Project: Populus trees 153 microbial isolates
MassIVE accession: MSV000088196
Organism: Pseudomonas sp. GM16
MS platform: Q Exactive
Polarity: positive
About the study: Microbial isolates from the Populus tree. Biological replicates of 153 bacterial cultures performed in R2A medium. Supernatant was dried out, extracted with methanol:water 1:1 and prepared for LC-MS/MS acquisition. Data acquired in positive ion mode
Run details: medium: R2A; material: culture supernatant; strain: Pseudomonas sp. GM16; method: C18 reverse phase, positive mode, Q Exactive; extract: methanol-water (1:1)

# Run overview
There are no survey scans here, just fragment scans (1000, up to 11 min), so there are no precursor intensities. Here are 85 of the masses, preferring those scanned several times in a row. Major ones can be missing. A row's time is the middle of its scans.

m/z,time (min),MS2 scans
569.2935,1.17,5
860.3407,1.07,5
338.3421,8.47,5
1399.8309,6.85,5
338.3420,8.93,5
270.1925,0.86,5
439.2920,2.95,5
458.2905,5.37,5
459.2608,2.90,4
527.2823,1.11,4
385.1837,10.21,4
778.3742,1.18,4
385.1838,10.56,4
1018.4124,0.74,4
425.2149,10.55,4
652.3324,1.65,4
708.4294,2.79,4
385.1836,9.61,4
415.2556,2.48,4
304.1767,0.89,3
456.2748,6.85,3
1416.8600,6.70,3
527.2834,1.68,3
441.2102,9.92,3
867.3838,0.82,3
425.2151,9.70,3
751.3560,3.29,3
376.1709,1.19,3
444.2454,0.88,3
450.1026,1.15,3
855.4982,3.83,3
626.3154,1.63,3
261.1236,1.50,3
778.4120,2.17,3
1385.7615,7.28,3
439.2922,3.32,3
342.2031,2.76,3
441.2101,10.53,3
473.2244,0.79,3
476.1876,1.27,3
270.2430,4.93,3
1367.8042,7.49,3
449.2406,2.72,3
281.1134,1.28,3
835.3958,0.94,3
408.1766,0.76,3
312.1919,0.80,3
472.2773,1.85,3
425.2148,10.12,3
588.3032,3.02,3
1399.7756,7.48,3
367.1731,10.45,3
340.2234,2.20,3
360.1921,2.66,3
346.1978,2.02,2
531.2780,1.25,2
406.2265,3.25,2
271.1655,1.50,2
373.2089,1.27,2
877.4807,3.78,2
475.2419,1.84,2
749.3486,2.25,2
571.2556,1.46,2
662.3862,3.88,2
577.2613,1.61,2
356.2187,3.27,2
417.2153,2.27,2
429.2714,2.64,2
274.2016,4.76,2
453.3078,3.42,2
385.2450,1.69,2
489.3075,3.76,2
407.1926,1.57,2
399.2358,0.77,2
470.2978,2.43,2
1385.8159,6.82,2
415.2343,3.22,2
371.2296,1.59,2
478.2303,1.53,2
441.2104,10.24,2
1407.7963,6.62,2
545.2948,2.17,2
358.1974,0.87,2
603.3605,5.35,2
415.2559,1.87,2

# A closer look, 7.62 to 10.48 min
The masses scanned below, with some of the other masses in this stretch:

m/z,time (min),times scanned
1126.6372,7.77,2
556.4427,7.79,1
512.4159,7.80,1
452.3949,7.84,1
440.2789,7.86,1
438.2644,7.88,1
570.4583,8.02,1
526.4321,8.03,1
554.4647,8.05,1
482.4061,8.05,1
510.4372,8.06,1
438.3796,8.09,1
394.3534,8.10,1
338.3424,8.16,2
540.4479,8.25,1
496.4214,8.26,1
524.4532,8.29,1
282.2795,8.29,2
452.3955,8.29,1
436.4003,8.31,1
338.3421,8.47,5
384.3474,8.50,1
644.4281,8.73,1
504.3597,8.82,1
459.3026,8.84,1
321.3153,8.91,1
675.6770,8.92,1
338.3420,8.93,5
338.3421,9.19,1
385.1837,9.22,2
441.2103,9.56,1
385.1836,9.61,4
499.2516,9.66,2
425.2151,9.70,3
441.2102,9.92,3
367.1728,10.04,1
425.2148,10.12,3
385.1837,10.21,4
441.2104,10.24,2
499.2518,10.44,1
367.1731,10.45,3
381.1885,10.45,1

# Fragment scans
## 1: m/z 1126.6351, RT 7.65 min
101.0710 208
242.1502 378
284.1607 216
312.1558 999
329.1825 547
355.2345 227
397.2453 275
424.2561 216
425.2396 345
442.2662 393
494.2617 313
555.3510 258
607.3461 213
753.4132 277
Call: Small ions: 101.0710 C4H9N2O+. No confident formula. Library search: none.

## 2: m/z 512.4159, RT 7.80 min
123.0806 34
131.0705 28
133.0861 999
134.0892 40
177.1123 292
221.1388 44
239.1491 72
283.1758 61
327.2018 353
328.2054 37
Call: Likely formula C26H54O8 ([M+NH4]+, ion C26H58NO8+). Likely class: Organooxygen compounds.
Structure candidates for C26H54O8 [M+NH4]+, most likely first:
- Dodecylheptaglycol, CCCCCCCCCCCCOCCOCCOCCOCCOCCOCCOCCO, p=0.38
- CCCCCCCCCCC(C)OCCOCCOCCOCCOCCOCCOCCO (in silico), p=0.04
- CCCCCCCC(CCCC)OCCOCCOCCOCCOCCOCCOCCO, p=0.04
- not listed, p=0.54
Peak formulas, by exact mass:
- 133.0861: C6H13O3+
- 177.1123: C8H17O4+
- 221.1388: C10H21O5+
- 239.1491: C10H23O6+
- 283.1758: C12H27O7+
- 327.2018: C14H31O8+

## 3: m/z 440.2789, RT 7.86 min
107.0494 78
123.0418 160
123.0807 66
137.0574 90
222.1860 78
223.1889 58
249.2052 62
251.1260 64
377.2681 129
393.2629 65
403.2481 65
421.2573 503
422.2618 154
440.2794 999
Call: Small ions: 123.0807 C8H11O+, 107.0494 C7H7O+. No confident formula. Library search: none.

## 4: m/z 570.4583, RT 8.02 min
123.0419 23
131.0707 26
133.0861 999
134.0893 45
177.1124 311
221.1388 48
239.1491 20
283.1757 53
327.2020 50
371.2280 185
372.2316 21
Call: Likely formula C29H60O9 ([M+NH4]+, ion C29H64NO9+). Likely class: Organooxygen compounds.
Structure candidates for C29H60O9 [M+NH4]+, most likely first:
- CCCCCCCCCCCC(C)OCCOCCOCCOCCOCCOCCOCCOCCO, p=0.27
- CCCCCCCCCCCCCOCCOCCOCCOCCOCCOCCOCCOCCO, p=0.18
- not listed, p=0.55
Peak formulas, by exact mass:
- 133.0861: C6H13O3+
- 177.1124: C8H17O4+
- 221.1388: C10H21O5+
- 283.1757: C12H27O7+
- 327.2020: C14H31O8+
- 371.2280: C16H35O9+

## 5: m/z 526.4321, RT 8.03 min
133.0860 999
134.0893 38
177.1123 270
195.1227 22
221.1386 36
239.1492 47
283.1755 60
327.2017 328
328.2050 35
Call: Likely formula C27H56O8 ([M+NH4]+, ion C27H60NO8+). Likely class: Organooxygen compounds.
Structure candidates for C27H56O8 [M+NH4]+, most likely first:
- CCCCCCCCCCCCCOCCOCCOCCOCCOCCOCCOCCO, p=0.17
- CCCCCCCCCCCC(C)OCCOCCOCCOCCOCCOCCOCCO (in silico), p=0.09
- not listed, p=0.74
Peak formulas, by exact mass:
- 239.1492: C10H23O6+
- 283.1755: C12H27O7+
- 327.2017: C14H31O8+

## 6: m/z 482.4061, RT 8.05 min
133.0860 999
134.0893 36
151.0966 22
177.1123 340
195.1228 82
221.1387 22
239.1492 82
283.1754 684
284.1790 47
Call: Likely formula C25H52O7 ([M+NH4]+, ion C25H56NO7+). Likely class: Organooxygen compounds.
Structure candidates for C25H52O7 [M+NH4]+, most likely first:
- CCCCCCCCCCCCCOCCOCCOCCOCCOCCOCCO, p=0.24
- CCCCCCCCCCCC(C)OCCOCCOCCOCCOCCOCCO (in silico), p=0.08
- not listed, p=0.68
Peak formulas, by exact mass:
- 195.1228: C8H19O5+
- 239.1492: C10H23O6+
- 283.1754: C12H27O7+

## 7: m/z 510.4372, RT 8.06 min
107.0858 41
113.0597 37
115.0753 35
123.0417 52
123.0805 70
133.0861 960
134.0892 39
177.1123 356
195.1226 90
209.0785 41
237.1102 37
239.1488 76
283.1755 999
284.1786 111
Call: Likely formula C27H56O7 ([M+NH4]+, ion C27H60NO7+).
Structure candidates for C27H56O7 [M+NH4]+, most likely first:
- CCCCCCCCCCCCCCCOCCOCCOCCOCCOCCOCCO, p=0.33
- CCCCCCCCCCCCCC(C)OCCOCCOCCOCCOCCOCCO (in silico), p=0.06
- not listed, p=0.61
Peak formulas, by exact mass:
- 107.0858: C8H11+
- 123.0805: C8H11O+
- 195.1226: C8H19O5+
- 239.1488: C10H23O6+
- 283.1755: C12H27O7+

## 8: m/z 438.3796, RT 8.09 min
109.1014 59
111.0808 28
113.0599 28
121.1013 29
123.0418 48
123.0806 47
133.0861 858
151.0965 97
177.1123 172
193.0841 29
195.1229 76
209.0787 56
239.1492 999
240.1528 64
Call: Likely formula C23H48O6 ([M+NH4]+, ion C23H52NO6+). Likely class: Organooxygen compounds.
Structure candidates for C23H48O6 [M+NH4]+, most likely first:
- 2-[2-[2-[2-(2-tridecoxyethoxy)ethoxy]ethoxy]ethoxy]ethanol, CCCCCCCCCCCCCOCCOCCOCCOCCOCCO, p=0.13
- CCCCCCCCCCCC(C)OCCOCCOCCOCCOCCO (in silico), p=0.12
- not listed, p=0.75
Peak formulas, by exact mass:
- 109.1014: C8H13+
- 123.0806: C8H11O+
- 151.0965: C6H15O4+
- 195.1229: C8H19O5+
- 239.1492: C10H23O6+

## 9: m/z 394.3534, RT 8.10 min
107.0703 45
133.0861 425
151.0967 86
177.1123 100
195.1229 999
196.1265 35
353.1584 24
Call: Likely formula C21H44O5 ([M+NH4]+, ion C21H48NO5+). Likely class: Organooxygen compounds.
Structure candidates for C21H44O5 [M+NH4]+, most likely first:
- 2-[2-[2-(2-tridecoxyethoxy)ethoxy]ethoxy]ethanol, CCCCCCCCCCCCCOCCOCCOCCOCCO, p=0.43
- 2-[2-[2-(2-tridecan-7-yloxyethoxy)ethoxy]ethoxy]ethanol, CCCCCCC(CCCCCC)OCCOCCOCCOCCO, p=0.03
- CCCCCCCCCCCC(C)OCCOCCOCCOCCO (in silico), p=0.03
- not listed, p=0.51
Peak formulas, by exact mass:
- 107.0703: C4H11O3+
- 151.0967: C6H15O4+
- 195.1229: C8H19O5+

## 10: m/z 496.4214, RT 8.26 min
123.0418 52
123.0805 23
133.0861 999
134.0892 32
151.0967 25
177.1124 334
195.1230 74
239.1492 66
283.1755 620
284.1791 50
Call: Likely formula C26H54O7 ([M+NH4]+, ion C26H58NO7+). Likely class: Organooxygen compounds.
Structure candidates for C26H54O7 [M+NH4]+, most likely first:
- 3,6,9,12,15,18-Hexaoxadotriacontan-1-ol, CCCCCCCCCCCCCCOCCOCCOCCOCCOCCOCCO, p=0.43
- CCCCCCCCCCCCC(C)OCCOCCOCCOCCOCCOCCO (in silico), p=0.07
- not listed, p=0.50
Peak formulas, by exact mass:
- 195.1230: C8H19O5+
- 239.1492: C10H23O6+
- 283.1755: C12H27O7+

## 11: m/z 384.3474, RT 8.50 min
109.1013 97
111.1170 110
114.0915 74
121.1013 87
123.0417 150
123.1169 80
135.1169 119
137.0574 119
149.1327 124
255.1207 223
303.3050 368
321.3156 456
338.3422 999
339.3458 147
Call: Likely formula C23H45NO3 ([M+H]+, ion C23H46NO3+).
Peak formulas, by exact mass:
- 109.1013: C8H13+
- 111.1170: C8H15+
- 114.0915: C6H12NO+
- 121.1013: C9H13+
- 123.1169: C9H15+
- 135.1169: C10H15+
- 149.1327: C11H17+
- 303.3050: C22H39+
- 321.3156: C22H41O+ loss of CH5NO2
- 338.3422: C22H44NO+ loss of CH2O2

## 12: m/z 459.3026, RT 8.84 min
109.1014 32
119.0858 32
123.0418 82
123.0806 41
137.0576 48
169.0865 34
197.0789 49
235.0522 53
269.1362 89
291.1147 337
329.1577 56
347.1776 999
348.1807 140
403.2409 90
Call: Likely formula C28H43O3P ([M+H]+, ion C28H44O3P+). Likely class: Benzene and substituted derivatives.
Structure candidates for C28H43O3P [M+H]+, most likely first:
- bis(2,4-ditert-butylphenyl) hydrogen phosphite, CC(C)(C)c1ccc(OP(O)Oc2ccc(C(C)(C)C)cc2C(C)(C)C)c(C(C)(C)C)c1, p=0.47
- bis(3,4-ditert-butylphenyl) hydrogen phosphite, CC(C)(C)c1ccc(OP(O)Oc2ccc(C(C)(C)C)c(C(C)(C)C)c2)cc1C(C)(C)C, p=0.04
- bis(2,6-ditert-butylphenyl) hydrogen phosphite, CC(C)(C)c1cccc(C(C)(C)C)c1OP(O)Oc1c(C(C)(C)C)cccc1C(C)(C)C, p=0.04
- not listed, p=0.45
Peak formulas, by exact mass:
- 235.0522: C12H12O3P+
- 291.1147: C16H20O3P+
- 347.1776: C20H28O3P+
- 403.2409: C24H36O3P+ loss of C4H8

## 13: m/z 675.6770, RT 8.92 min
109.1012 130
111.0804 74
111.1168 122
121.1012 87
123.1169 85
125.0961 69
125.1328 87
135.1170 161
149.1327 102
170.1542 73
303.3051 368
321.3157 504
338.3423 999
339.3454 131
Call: The ion is C44H87N2O2+.
Peak formulas, by exact mass:
- 109.1012: C8H13+
- 111.0804: C7H11O+
- 111.1168: C8H15+
- 121.1012: C9H13+
- 123.1169: C9H15+
- 125.0961: C8H13O+
- 125.1328: C9H17+
- 135.1170: C10H15+
- 149.1327: C11H17+
- 170.1542: C10H20NO+
- 303.3051: C22H39+
- 321.3157: C22H41O+
- 338.3423: C22H44NO+

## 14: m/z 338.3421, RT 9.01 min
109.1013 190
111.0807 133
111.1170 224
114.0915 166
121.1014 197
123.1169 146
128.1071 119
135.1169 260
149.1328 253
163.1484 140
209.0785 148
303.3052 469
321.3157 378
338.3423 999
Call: [M+H]+ of C22H43NO. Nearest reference: FA 22:1 amide; the fit is partial. Double-bond position and branching are not determined. (fatty acid amide).
Peak formulas, by exact mass:
- 109.1013: C8H13+
- 111.1170: C8H15+
- 114.0915: C6H12NO+
- 121.1014: C9H13+
- 123.1169: C9H15+
- 128.1071: C7H14NO+
- 135.1169: C10H15+
- 149.1328: C11H17+
- 163.1484: C12H19+
- 303.3052: C22H39+ loss of H2O + NH3
- 321.3157: C22H41O+ loss of NH3
- 338.3423: C22H44NO+ precursor

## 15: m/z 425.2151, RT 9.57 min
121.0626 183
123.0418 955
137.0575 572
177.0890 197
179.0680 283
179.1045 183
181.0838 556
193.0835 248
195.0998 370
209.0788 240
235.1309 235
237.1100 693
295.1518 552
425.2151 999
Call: Likely formula C20H34O8 ([M+Na]+, ion C20H34NaO8+).
Peak formulas, by exact mass:
- 121.0626: C6H10NaO+
- 123.0418: C5H8NaO2+
- 137.0575: C6H10NaO2+
- 177.0890: C9H14NaO2+
- 179.0680: C8H12NaO3+
- 179.1045: C9H16NaO2+
- 181.0838: C8H14NaO3+
- 193.0835: C9H14NaO3+
- 195.0998: C9H16NaO3+
- 209.0788: C9H14NaO4+
- 235.1309: C12H20NaO3+
- 237.1100: C11H18NaO4+
- 295.1518: C14H24NaO5+
- 425.2151: C20H34NaO8+ precursor

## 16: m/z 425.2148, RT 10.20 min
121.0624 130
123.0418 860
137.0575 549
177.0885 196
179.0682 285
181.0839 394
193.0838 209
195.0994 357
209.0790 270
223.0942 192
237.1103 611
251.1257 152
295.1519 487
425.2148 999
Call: Likely formula C20H34O8 ([M+Na]+, ion C20H34NaO8+).
Peak formulas, by exact mass:
- 121.0624: C6H10NaO+
- 123.0418: C5H8NaO2+
- 137.0575: C6H10NaO2+
- 177.0885: C9H14NaO2+
- 179.0682: C8H12NaO3+
- 181.0839: C8H14NaO3+
- 193.0838: C9H14NaO3+
- 195.0994: C9H16NaO3+
- 209.0790: C9H14NaO4+
- 223.0942: C10H16NaO4+
- 237.1103: C11H18NaO4+
- 251.1257: C12H20NaO4+
- 295.1519: C14H24NaO5+
- 425.2148: C20H34NaO8+ precursor

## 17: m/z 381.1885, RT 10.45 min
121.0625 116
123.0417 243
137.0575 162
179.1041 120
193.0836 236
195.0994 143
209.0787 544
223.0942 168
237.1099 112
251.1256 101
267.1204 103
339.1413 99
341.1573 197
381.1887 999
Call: Likely formula C18H30O7 ([M+Na]+, ion C18H30NaO7+).
Peak formulas, by exact mass:
- 121.0625: C6H10NaO+
- 123.0417: C5H8NaO2+
- 137.0575: C6H10NaO2+
- 179.1041: C9H16NaO2+
- 193.0836: C9H14NaO3+
- 195.0994: C9H16NaO3+
- 209.0787: C9H14NaO4+
- 223.0942: C10H16NaO4+
- 237.1099: C11H18NaO4+
- 251.1256: C12H20NaO4+
- 267.1204: C12H20NaO5+
- 339.1413: C15H24NaO7+ loss of C3H6
- 341.1573: C15H26NaO7+ loss of C3H4
- 381.1887: C18H30NaO7+ precursor

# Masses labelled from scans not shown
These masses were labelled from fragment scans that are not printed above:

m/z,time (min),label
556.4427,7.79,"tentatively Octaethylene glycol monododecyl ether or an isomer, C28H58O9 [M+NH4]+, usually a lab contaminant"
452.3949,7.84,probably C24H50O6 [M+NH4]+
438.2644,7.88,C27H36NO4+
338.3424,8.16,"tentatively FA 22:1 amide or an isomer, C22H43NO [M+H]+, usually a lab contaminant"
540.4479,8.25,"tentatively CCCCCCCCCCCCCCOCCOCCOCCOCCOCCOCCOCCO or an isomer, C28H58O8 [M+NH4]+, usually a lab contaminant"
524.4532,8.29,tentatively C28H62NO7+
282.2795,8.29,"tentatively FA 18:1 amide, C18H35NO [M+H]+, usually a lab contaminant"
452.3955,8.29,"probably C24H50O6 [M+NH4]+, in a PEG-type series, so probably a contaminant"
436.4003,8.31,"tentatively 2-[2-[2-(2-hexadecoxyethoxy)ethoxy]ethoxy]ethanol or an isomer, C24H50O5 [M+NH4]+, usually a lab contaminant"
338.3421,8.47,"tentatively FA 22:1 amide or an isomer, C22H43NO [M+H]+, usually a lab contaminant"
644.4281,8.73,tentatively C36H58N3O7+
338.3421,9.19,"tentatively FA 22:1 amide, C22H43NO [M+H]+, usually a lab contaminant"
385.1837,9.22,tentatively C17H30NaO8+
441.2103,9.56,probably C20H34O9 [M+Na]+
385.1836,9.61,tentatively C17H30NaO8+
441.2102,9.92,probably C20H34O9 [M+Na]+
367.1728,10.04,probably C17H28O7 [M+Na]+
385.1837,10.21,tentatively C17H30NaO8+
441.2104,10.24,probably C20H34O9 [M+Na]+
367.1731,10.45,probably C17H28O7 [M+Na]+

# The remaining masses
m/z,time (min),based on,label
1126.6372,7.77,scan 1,not assigned
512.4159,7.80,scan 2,probably C26H54O8 [M+NH4]+
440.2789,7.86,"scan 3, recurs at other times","not assigned (perhaps background, or a peak's tail)"
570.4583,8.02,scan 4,"probably C29H60O9 [M+NH4]+, in a PEG-type series, so probably a contaminant"
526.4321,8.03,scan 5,"probably C27H56O8 [M+NH4]+, in a PEG-type series, so probably a contaminant"
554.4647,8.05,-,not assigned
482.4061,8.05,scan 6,"probably C25H52O7 [M+NH4]+, in a PEG-type series, so probably a contaminant"
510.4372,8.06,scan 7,probably C27H56O7 [M+NH4]+
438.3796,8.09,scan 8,"probably C23H48O6 [M+NH4]+, in a PEG-type series, so probably a contaminant"
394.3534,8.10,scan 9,"probably C21H44O5 [M+NH4]+, in a PEG-type series, so probably a contaminant"
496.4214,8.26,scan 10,"probably C26H54O7 [M+NH4]+, in a PEG-type series, so probably a contaminant"
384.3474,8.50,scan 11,probably C23H45NO3 [M+H]+
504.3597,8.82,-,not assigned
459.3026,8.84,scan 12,probably C28H43O3P [M+H]+
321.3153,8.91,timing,"probably [M+H-NH3]+ of the molecule that gives 338.3420 (tentatively FA 22:1 amide or an isomer), usually a lab contaminant"
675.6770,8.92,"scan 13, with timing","probably [2M+H]+ of the molecule that gives 338.3420 (tentatively FA 22:1 amide or an isomer), usually a lab contaminant"
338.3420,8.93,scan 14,"tentatively FA 22:1 amide or an isomer, C22H43NO [M+H]+, usually a lab contaminant"
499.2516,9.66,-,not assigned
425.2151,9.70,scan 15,probably C20H34O8 [M+Na]+
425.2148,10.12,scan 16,probably C20H34O8 [M+Na]+
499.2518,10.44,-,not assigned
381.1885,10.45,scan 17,probably C18H30O7 [M+Na]+

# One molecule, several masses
- At 8.93 min, 3 masses probably come from one molecule, tentatively FA 22:1 amide or an isomer (C22H43NO), usually a lab contaminant: 338.3420 [M+H]+, 675.6770 [2M+H]+ and 321.3153 [M+H-NH3]+.